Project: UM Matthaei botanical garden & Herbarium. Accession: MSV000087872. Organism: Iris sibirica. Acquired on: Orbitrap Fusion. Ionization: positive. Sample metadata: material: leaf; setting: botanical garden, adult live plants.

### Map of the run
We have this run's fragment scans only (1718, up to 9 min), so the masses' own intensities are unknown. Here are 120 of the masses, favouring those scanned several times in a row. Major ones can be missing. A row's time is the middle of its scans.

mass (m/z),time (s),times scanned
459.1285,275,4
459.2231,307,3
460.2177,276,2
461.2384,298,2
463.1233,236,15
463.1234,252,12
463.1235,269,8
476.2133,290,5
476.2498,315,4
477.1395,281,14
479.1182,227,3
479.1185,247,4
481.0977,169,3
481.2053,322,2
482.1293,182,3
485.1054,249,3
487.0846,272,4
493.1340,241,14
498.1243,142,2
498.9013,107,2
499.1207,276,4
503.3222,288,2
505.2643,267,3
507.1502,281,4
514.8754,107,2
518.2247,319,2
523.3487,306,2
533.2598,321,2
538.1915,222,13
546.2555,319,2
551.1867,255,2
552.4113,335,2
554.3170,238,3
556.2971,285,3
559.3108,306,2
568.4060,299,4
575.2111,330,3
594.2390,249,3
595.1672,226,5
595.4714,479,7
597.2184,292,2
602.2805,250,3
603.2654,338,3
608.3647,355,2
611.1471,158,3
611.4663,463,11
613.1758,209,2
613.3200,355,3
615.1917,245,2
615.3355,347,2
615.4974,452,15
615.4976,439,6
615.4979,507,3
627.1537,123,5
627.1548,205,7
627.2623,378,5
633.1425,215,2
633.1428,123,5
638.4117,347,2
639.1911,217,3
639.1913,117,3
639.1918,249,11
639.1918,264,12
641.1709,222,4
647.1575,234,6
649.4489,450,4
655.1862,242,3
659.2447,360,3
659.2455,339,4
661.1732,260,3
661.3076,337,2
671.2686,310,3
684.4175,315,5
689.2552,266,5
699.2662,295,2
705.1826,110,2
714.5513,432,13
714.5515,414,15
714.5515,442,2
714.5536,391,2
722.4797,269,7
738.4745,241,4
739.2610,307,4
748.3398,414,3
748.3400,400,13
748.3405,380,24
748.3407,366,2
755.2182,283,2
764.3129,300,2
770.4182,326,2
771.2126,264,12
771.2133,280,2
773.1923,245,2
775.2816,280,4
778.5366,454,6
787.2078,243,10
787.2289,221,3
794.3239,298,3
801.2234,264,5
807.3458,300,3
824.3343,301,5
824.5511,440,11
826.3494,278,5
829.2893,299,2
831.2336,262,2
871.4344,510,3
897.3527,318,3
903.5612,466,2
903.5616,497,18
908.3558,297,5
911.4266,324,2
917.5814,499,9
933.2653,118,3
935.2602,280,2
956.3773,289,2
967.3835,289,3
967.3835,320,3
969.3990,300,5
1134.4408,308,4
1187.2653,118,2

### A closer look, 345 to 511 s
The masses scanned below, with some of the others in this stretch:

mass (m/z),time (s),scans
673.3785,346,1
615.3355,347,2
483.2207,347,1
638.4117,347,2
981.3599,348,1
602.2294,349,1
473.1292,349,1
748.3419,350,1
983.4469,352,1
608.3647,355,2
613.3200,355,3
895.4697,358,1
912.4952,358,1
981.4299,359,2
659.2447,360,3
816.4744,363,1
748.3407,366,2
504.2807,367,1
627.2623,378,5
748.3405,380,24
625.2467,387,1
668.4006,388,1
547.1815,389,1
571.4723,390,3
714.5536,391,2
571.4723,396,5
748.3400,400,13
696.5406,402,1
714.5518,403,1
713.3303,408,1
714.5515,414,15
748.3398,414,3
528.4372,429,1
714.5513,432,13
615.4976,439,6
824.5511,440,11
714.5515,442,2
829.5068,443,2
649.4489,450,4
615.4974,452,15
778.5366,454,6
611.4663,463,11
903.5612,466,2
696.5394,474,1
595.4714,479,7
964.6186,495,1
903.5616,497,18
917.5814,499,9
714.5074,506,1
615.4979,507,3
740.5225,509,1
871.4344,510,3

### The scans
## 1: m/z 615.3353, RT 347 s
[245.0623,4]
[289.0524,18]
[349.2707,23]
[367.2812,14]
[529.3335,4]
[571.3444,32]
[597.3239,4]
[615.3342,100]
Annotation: Ion C29H52NaO12+, likely [M+Na]+ of C29H52O12; structure open.
Fragment ions:
- 245.0623: C8H14NaO7+
- 289.0524: C9H14NaO9+
- 349.2707: C20H38NaO3+
- 367.2812: C20H40NaO4+
- 529.3335: C26H50NaO9+ (loss of C3H2O3)
- 571.3444: C28H52NaO10+ (loss of CO2)
- 597.3239: C29H50NaO11+ (loss of H2O)
- 615.3342: C29H52NaO12+ precursor

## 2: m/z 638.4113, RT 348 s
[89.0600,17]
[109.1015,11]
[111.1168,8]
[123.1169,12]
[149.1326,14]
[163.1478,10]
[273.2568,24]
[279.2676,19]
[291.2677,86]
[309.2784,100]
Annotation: Ion formula probably C31H60NO12+.
Fragment ions:
- 89.0600: C4H9O2+
- 109.1015: C8H13+
- 111.1168: C8H15+
- 123.1169: C9H15+
- 149.1326: C11H17+
- 163.1478: C12H19+
- 273.2568: C20H33+
- 279.2676: C19H35O+
- 291.2677: C20H35O+
- 309.2784: C20H37O2+

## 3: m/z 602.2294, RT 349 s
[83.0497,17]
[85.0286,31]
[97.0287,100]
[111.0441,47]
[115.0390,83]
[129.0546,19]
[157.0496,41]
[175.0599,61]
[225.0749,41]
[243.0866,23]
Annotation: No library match. Formula: undetermined. By mass alone: 157.0496 C7H9O4+, 129.0546 C6H9O3+, 115.0390 C5H7O3+, 111.0441 C6H7O2+, 97.0287 C5H5O2+, 85.0286 C4H5O2+.

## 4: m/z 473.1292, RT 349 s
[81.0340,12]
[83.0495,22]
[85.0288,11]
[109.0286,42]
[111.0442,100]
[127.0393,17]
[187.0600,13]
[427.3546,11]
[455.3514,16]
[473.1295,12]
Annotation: Ion formula probably C20H25O13+.
Fragment ions:
- 81.0340: C5H5O+
- 83.0495: C5H7O+
- 85.0288: C4H5O2+
- 109.0286: C6H5O2+
- 111.0442: C6H7O2+
- 127.0393: C6H7O3+
- 187.0600: C8H11O5+
- 473.1295: C20H25O13+ precursor

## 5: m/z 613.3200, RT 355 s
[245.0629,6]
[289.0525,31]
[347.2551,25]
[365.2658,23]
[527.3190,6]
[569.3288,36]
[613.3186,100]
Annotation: Ion C29H50NaO12+, likely [M+Na]+ of C29H50O12; structure open.
Fragment ions:
- 245.0629: C8H14NaO7+
- 289.0525: C9H14NaO9+
- 347.2551: C20H36NaO3+
- 365.2658: C20H38NaO4+
- 527.3190: C26H48NaO9+ (loss of C3H2O3)
- 569.3288: C28H50NaO10+ (loss of CO2)
- 613.3186: C29H50NaO12+ precursor

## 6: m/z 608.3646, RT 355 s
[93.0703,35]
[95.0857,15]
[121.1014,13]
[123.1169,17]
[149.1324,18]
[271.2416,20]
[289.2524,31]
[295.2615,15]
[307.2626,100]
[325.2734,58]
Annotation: Appears at about the same time as scan 5, and together they fit one molecule, C29H50O12, as [M+Na]+ there and [M+NH4]+ here. That would make the ion C29H54NO12+.
Fragment ions:
- 93.0703: C7H9+
- 95.0857: C7H11+
- 121.1014: C9H13+
- 123.1169: C9H15+
- 149.1324: C11H17+
- 271.2416: C20H31+
- 289.2524: C20H33O+
- 307.2626: C20H35O2+
- 325.2734: C20H37O3+

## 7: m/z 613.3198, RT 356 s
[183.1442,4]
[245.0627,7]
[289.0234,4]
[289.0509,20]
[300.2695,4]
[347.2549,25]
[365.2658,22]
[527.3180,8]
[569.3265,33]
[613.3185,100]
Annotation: Ion C29H50NaO12+, likely [M+Na]+ of C29H50O12; structure open.

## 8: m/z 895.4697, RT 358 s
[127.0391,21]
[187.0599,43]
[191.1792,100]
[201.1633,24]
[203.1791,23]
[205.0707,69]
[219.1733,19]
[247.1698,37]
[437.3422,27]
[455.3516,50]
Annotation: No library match. Formula: undetermined. By mass alone: 127.0391 C6H7O3+.

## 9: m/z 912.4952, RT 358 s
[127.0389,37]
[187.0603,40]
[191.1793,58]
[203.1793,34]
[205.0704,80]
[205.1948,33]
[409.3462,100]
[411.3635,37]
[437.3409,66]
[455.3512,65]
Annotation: Ion formula probably C46H74NO17+.
Fragment ions:
- 127.0389: C6H7O3+
- 187.0603: C8H11O5+
- 191.1793: C14H23+
- 203.1793: C15H23+
- 205.0704: C8H13O6+
- 205.1948: C15H25+
- 409.3462: C29H45O+
- 437.3409: C30H45O2+
- 455.3512: C30H47O3+

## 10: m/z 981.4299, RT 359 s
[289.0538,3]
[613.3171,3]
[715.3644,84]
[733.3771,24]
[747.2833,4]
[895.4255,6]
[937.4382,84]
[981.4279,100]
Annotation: Ion formula probably C46H70NaO21+.
Fragment ions:
- 715.3644: C37H56NaO12+
- 733.3771: C37H58NaO13+
- 747.2833: C35H48NaO16+
- 937.4382: C45H70NaO19+ (loss of CO2)
- 981.4279: C46H70NaO21+ precursor

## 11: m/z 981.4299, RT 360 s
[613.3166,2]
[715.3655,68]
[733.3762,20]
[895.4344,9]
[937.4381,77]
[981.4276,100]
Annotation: Ion formula probably C46H70NaO21+.
Fragment ions:
- 715.3655: C37H56NaO12+
- 733.3762: C37H58NaO13+
- 895.4344: C45H67O18+ (loss of CH3NaO3)
- 937.4381: C45H70NaO19+ (loss of CO2)
- 981.4276: C46H70NaO21+ precursor

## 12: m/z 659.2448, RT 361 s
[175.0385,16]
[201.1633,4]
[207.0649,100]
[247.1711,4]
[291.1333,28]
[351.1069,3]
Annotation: Ion formula probably C30H45KNaO12+. This ion alone may not settle the call.
Fragment ions:
- 175.0385: C10H7O3+
- 207.0649: C11H11O4+

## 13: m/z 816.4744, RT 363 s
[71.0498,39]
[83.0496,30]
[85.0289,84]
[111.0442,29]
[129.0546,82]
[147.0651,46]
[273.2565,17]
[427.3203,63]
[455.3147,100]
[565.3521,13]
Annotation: Ion formula probably C41H70NO15+.
Fragment ions:
- 71.0498: C4H7O+
- 83.0496: C5H7O+
- 85.0289: C4H5O2+
- 111.0442: C6H7O2+
- 129.0546: C6H9O3+
- 147.0651: C6H11O4+
- 427.3203: C28H43O3+
- 455.3147: C29H43O4+
Candidates for C41H66O15 [M+NH4]+, with the chance of each:
- 22% CC1OC(OC2C(OCC3(C)C(O)CCC4(C)C3CCC3(C)C4CC=C4C5CC(C)(O)C(O)CC5(C(=O)O)CCC43C)OC(CO)C(O)C2O)C(O)C(O)C1O
- 78% something else

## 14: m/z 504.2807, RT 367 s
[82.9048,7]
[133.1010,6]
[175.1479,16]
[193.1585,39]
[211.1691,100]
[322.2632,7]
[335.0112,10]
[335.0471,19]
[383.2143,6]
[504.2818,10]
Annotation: Ion formula probably C24H42NO10+.
Fragment ions:
- 133.1010: C10H13+
- 175.1479: C13H19+
- 193.1585: C13H21O+
- 211.1691: C13H23O2+
- 504.2818: C24H42NO10+ precursor

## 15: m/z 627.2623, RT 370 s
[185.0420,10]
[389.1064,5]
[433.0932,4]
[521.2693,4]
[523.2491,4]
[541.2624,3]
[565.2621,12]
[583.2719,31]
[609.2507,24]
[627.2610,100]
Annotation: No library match. Formula: undetermined. Neutral losses: H2O to 609.2507, CO2 to 583.2719.

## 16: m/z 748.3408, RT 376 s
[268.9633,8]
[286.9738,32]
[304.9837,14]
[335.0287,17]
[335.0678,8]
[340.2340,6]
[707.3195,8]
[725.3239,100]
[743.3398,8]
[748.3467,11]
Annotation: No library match. Formula: undetermined.

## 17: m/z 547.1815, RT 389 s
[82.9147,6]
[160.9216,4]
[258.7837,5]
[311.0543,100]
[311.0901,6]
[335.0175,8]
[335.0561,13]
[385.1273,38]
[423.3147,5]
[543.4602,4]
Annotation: Ion formula probably C27H31O12+.
Fragment ions:
- 311.0543: C17H11O6+
- 385.1273: C21H21O7+ (loss of C6H10O5)

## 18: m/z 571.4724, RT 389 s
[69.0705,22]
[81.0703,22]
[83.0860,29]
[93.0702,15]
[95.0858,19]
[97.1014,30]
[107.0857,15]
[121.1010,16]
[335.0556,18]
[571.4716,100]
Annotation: Ion formula probably C37H63O4+.
Fragment ions:
- 69.0705: C5H9+
- 81.0703: C6H9+
- 83.0860: C6H11+
- 93.0702: C7H9+
- 95.0858: C7H11+
- 97.1014: C7H13+
- 107.0857: C8H11+
- 121.1010: C9H13+
- 571.4716: C37H63O4+ precursor

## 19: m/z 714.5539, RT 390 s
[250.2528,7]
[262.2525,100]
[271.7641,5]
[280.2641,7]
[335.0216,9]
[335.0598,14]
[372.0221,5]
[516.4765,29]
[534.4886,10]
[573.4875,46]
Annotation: Tentatively the lipid HexCer 34:2;O3 (C40H75NO9, [M+H]+).
Fragment ions:
- 250.2528: C17H32N+
- 262.2525: C18H32N+
- 280.2641: C18H34NO+
- 516.4765: C34H62NO2+ (loss of C6H14O7)
- 534.4886: C34H64NO3+ (loss of C6H12O6)
- 573.4875: C37H65O4+

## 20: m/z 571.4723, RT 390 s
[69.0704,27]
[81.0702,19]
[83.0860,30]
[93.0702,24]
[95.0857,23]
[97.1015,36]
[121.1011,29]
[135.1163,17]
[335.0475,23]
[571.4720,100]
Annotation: Ion formula probably C37H63O4+.
Fragment ions:
- 69.0704: C5H9+
- 81.0702: C6H9+
- 83.0860: C6H11+
- 93.0702: C7H9+
- 95.0857: C7H11+
- 97.1015: C7H13+
- 121.1011: C9H13+
- 135.1163: C10H15+
- 571.4720: C37H63O4+ precursor

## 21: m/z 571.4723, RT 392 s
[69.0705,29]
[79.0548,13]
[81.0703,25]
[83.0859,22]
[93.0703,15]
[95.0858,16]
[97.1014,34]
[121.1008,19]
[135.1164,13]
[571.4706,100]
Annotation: Ion formula probably C37H63O4+.
Fragment ions:
- 69.0705: C5H9+
- 79.0548: C6H7+
- 81.0703: C6H9+
- 83.0859: C6H11+
- 93.0703: C7H9+
- 95.0858: C7H11+
- 97.1014: C7H13+
- 121.1008: C9H13+
- 135.1164: C10H15+
- 571.4706: C37H63O4+ precursor

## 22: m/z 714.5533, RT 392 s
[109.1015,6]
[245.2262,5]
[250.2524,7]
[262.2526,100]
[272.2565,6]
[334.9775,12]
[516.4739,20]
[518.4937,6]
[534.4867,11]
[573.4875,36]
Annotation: Tentatively the lipid HexCer 34:2;O3 (C40H75NO9, [M+H]+).
Fragment ions:
- 109.1015: C8H13+
- 245.2262: C18H29+
- 250.2524: C17H32N+
- 262.2526: C18H32N+
- 518.4937: C34H64NO2+ (loss of C6H12O7)
- 534.4867: C34H64NO3+ (loss of C6H12O6)
- 573.4875: C37H65O4+

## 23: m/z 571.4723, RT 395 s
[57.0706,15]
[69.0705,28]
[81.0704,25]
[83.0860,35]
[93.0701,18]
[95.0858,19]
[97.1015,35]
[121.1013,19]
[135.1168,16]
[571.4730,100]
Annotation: Ion formula probably C37H63O4+.
Fragment ions:
- 57.0706: C4H9+
- 69.0705: C5H9+
- 81.0704: C6H9+
- 83.0860: C6H11+
- 93.0701: C7H9+
- 95.0858: C7H11+
- 97.1015: C7H13+
- 121.1013: C9H13+
- 135.1168: C10H15+
- 571.4730: C37H63O4+ precursor

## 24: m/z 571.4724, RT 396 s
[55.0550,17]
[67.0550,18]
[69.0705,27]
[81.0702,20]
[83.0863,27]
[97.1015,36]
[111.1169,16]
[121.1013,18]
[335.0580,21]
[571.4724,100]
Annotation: Ion formula probably C37H63O4+.
Fragment ions:
- 55.0550: C4H7+
- 67.0550: C5H7+
- 69.0705: C5H9+
- 81.0702: C6H9+
- 83.0863: C6H11+
- 97.1015: C7H13+
- 111.1169: C8H15+
- 121.1013: C9H13+
- 571.4724: C37H63O4+ precursor

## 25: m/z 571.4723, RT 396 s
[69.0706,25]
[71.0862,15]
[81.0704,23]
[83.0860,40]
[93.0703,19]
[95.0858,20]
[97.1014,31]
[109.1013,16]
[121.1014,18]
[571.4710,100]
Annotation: Ion formula probably C37H63O4+.
Fragment ions:
- 69.0706: C5H9+
- 71.0862: C5H11+
- 81.0704: C6H9+
- 83.0860: C6H11+
- 93.0703: C7H9+
- 95.0858: C7H11+
- 97.1014: C7H13+
- 109.1013: C8H13+
- 121.1014: C9H13+
- 571.4710: C37H63O4+ precursor

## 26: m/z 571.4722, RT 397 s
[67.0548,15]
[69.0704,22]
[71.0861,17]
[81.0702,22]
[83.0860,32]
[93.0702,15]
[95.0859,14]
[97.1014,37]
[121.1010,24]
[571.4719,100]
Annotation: Ion formula probably C37H63O4+.
Fragment ions:
- 67.0548: C5H7+
- 69.0704: C5H9+
- 71.0861: C5H11+
- 81.0702: C6H9+
- 83.0860: C6H11+
- 93.0702: C7H9+
- 95.0859: C7H11+
- 97.1014: C7H13+
- 121.1010: C9H13+
- 571.4719: C37H63O4+ precursor

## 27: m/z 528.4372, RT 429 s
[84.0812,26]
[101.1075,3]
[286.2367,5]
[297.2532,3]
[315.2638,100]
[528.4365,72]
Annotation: Ion formula probably C29H58N3O5+.
Fragment ions:
- 84.0812: C5H10N+
- 286.2367: C16H32NO3+
- 315.2638: C17H35N2O3+
- 528.4365: C29H58N3O5+ precursor

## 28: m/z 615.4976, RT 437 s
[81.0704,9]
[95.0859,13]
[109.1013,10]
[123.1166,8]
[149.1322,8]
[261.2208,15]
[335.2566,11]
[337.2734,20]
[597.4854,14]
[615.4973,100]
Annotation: Ion C39H67O5+, likely [M+H]+ of C39H66O5; structure open.
Fragment ions:
- 81.0704: C6H9+
- 95.0859: C7H11+
- 109.1013: C8H13+
- 123.1166: C9H15+
- 149.1322: C11H17+
- 261.2208: C18H29O+
- 337.2734: C21H37O3+
- 615.4973: C39H67O5+ precursor

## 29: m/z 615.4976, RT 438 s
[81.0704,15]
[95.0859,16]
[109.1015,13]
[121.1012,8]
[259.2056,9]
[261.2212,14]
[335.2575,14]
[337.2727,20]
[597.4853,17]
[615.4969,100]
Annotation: Ion C39H67O5+, likely [M+H]+ of C39H66O5; structure open. Likely class: Glycerolipids.
Fragment ions:
- 81.0704: C6H9+
- 95.0859: C7H11+
- 109.1015: C8H13+
- 121.1012: C9H13+
- 259.2056: C18H27O+
- 261.2212: C18H29O+
- 335.2575: C21H35O3+
- 337.2727: C21H37O3+
- 615.4969: C39H67O5+ precursor

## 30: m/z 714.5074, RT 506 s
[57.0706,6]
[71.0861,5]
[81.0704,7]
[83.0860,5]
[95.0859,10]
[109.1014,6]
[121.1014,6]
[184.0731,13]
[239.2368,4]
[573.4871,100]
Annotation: The ion is C39H73NO8P+.
Fragment ions:
- 57.0706: C4H9+
- 71.0861: C5H11+
- 81.0704: C6H9+
- 83.0860: C6H11+
- 95.0859: C7H11+
- 109.1014: C8H13+
- 121.1014: C9H13+
- 184.0731: C5H15NO4P+
- 239.2368: C16H31O+
- 573.4871: C37H65O4+ (loss of C2H8NO4P)

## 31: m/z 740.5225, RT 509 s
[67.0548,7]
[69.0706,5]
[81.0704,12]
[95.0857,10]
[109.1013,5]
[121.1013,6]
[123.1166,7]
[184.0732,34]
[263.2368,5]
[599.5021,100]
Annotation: The ion is C41H75NO8P+.
Fragment ions:
- 67.0548: C5H7+
- 69.0706: C5H9+
- 81.0704: C6H9+
- 95.0857: C7H11+
- 109.1013: C8H13+
- 121.1013: C9H13+
- 123.1166: C9H15+
- 184.0732: C5H15NO4P+
- 263.2368: C18H31O+
- 599.5021: C39H67O4+ (loss of C2H8NO4P)

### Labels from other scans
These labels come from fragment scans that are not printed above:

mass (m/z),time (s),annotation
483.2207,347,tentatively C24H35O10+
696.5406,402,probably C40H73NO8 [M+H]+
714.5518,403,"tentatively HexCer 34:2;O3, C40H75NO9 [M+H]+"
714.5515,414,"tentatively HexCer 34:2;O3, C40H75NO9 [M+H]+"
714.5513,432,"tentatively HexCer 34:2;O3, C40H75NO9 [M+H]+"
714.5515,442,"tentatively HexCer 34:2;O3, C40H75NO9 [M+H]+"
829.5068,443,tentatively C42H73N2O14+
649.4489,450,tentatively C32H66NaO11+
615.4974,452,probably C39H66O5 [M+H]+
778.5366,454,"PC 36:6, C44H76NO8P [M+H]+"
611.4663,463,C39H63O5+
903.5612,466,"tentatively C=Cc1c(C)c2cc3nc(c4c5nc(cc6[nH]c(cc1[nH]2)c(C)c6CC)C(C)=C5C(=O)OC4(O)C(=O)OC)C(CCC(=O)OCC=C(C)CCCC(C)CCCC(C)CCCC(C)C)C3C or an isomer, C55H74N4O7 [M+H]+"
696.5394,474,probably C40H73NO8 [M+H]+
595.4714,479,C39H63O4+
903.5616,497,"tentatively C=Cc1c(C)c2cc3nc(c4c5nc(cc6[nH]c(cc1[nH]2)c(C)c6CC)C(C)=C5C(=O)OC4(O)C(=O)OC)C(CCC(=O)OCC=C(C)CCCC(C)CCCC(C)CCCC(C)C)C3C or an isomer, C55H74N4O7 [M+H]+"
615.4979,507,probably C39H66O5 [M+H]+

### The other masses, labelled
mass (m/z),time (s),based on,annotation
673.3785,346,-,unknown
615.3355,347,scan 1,probably C29H52O12 [M+Na]+
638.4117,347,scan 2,tentatively C31H60NO12+
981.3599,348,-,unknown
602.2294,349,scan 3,unknown
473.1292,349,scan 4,tentatively C20H25O13+
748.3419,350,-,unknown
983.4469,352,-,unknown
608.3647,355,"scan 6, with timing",probably [M+NH4]+ of the molecule that gives 613.3200 (C29H50O12)
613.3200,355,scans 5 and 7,probably C29H50O12 [M+Na]+
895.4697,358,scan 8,unknown
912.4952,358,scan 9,tentatively C46H74NO17+
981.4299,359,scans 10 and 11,tentatively C46H70NaO21+
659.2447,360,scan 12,tentatively C30H45KNaO12+
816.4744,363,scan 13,tentatively C41H70NO15+
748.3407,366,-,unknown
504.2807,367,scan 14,tentatively C24H42NO10+
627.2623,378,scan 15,unknown
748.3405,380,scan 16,unknown
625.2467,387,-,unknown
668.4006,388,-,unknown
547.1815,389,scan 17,tentatively C27H31O12+
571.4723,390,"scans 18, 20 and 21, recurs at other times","tentatively C37H63O4+ (perhaps background, or a peak's tail)"
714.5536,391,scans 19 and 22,"tentatively HexCer 34:2;O3, C40H75NO9 [M+H]+"
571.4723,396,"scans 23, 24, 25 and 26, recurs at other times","tentatively C37H63O4+ (perhaps background, or a peak's tail)"
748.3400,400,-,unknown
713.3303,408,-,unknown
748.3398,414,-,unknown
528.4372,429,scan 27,tentatively C29H58N3O5+
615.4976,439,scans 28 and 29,probably C39H66O5 [M+H]+
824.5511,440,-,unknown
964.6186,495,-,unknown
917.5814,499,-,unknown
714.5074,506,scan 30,C39H73NO8P+
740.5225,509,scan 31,C41H75NO8P+
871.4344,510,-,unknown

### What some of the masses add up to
- At 355 s, 2 masses probably come from one molecule, C29H50O12: 613.3200 [M+Na]+ and 608.3647 [M+NH4]+.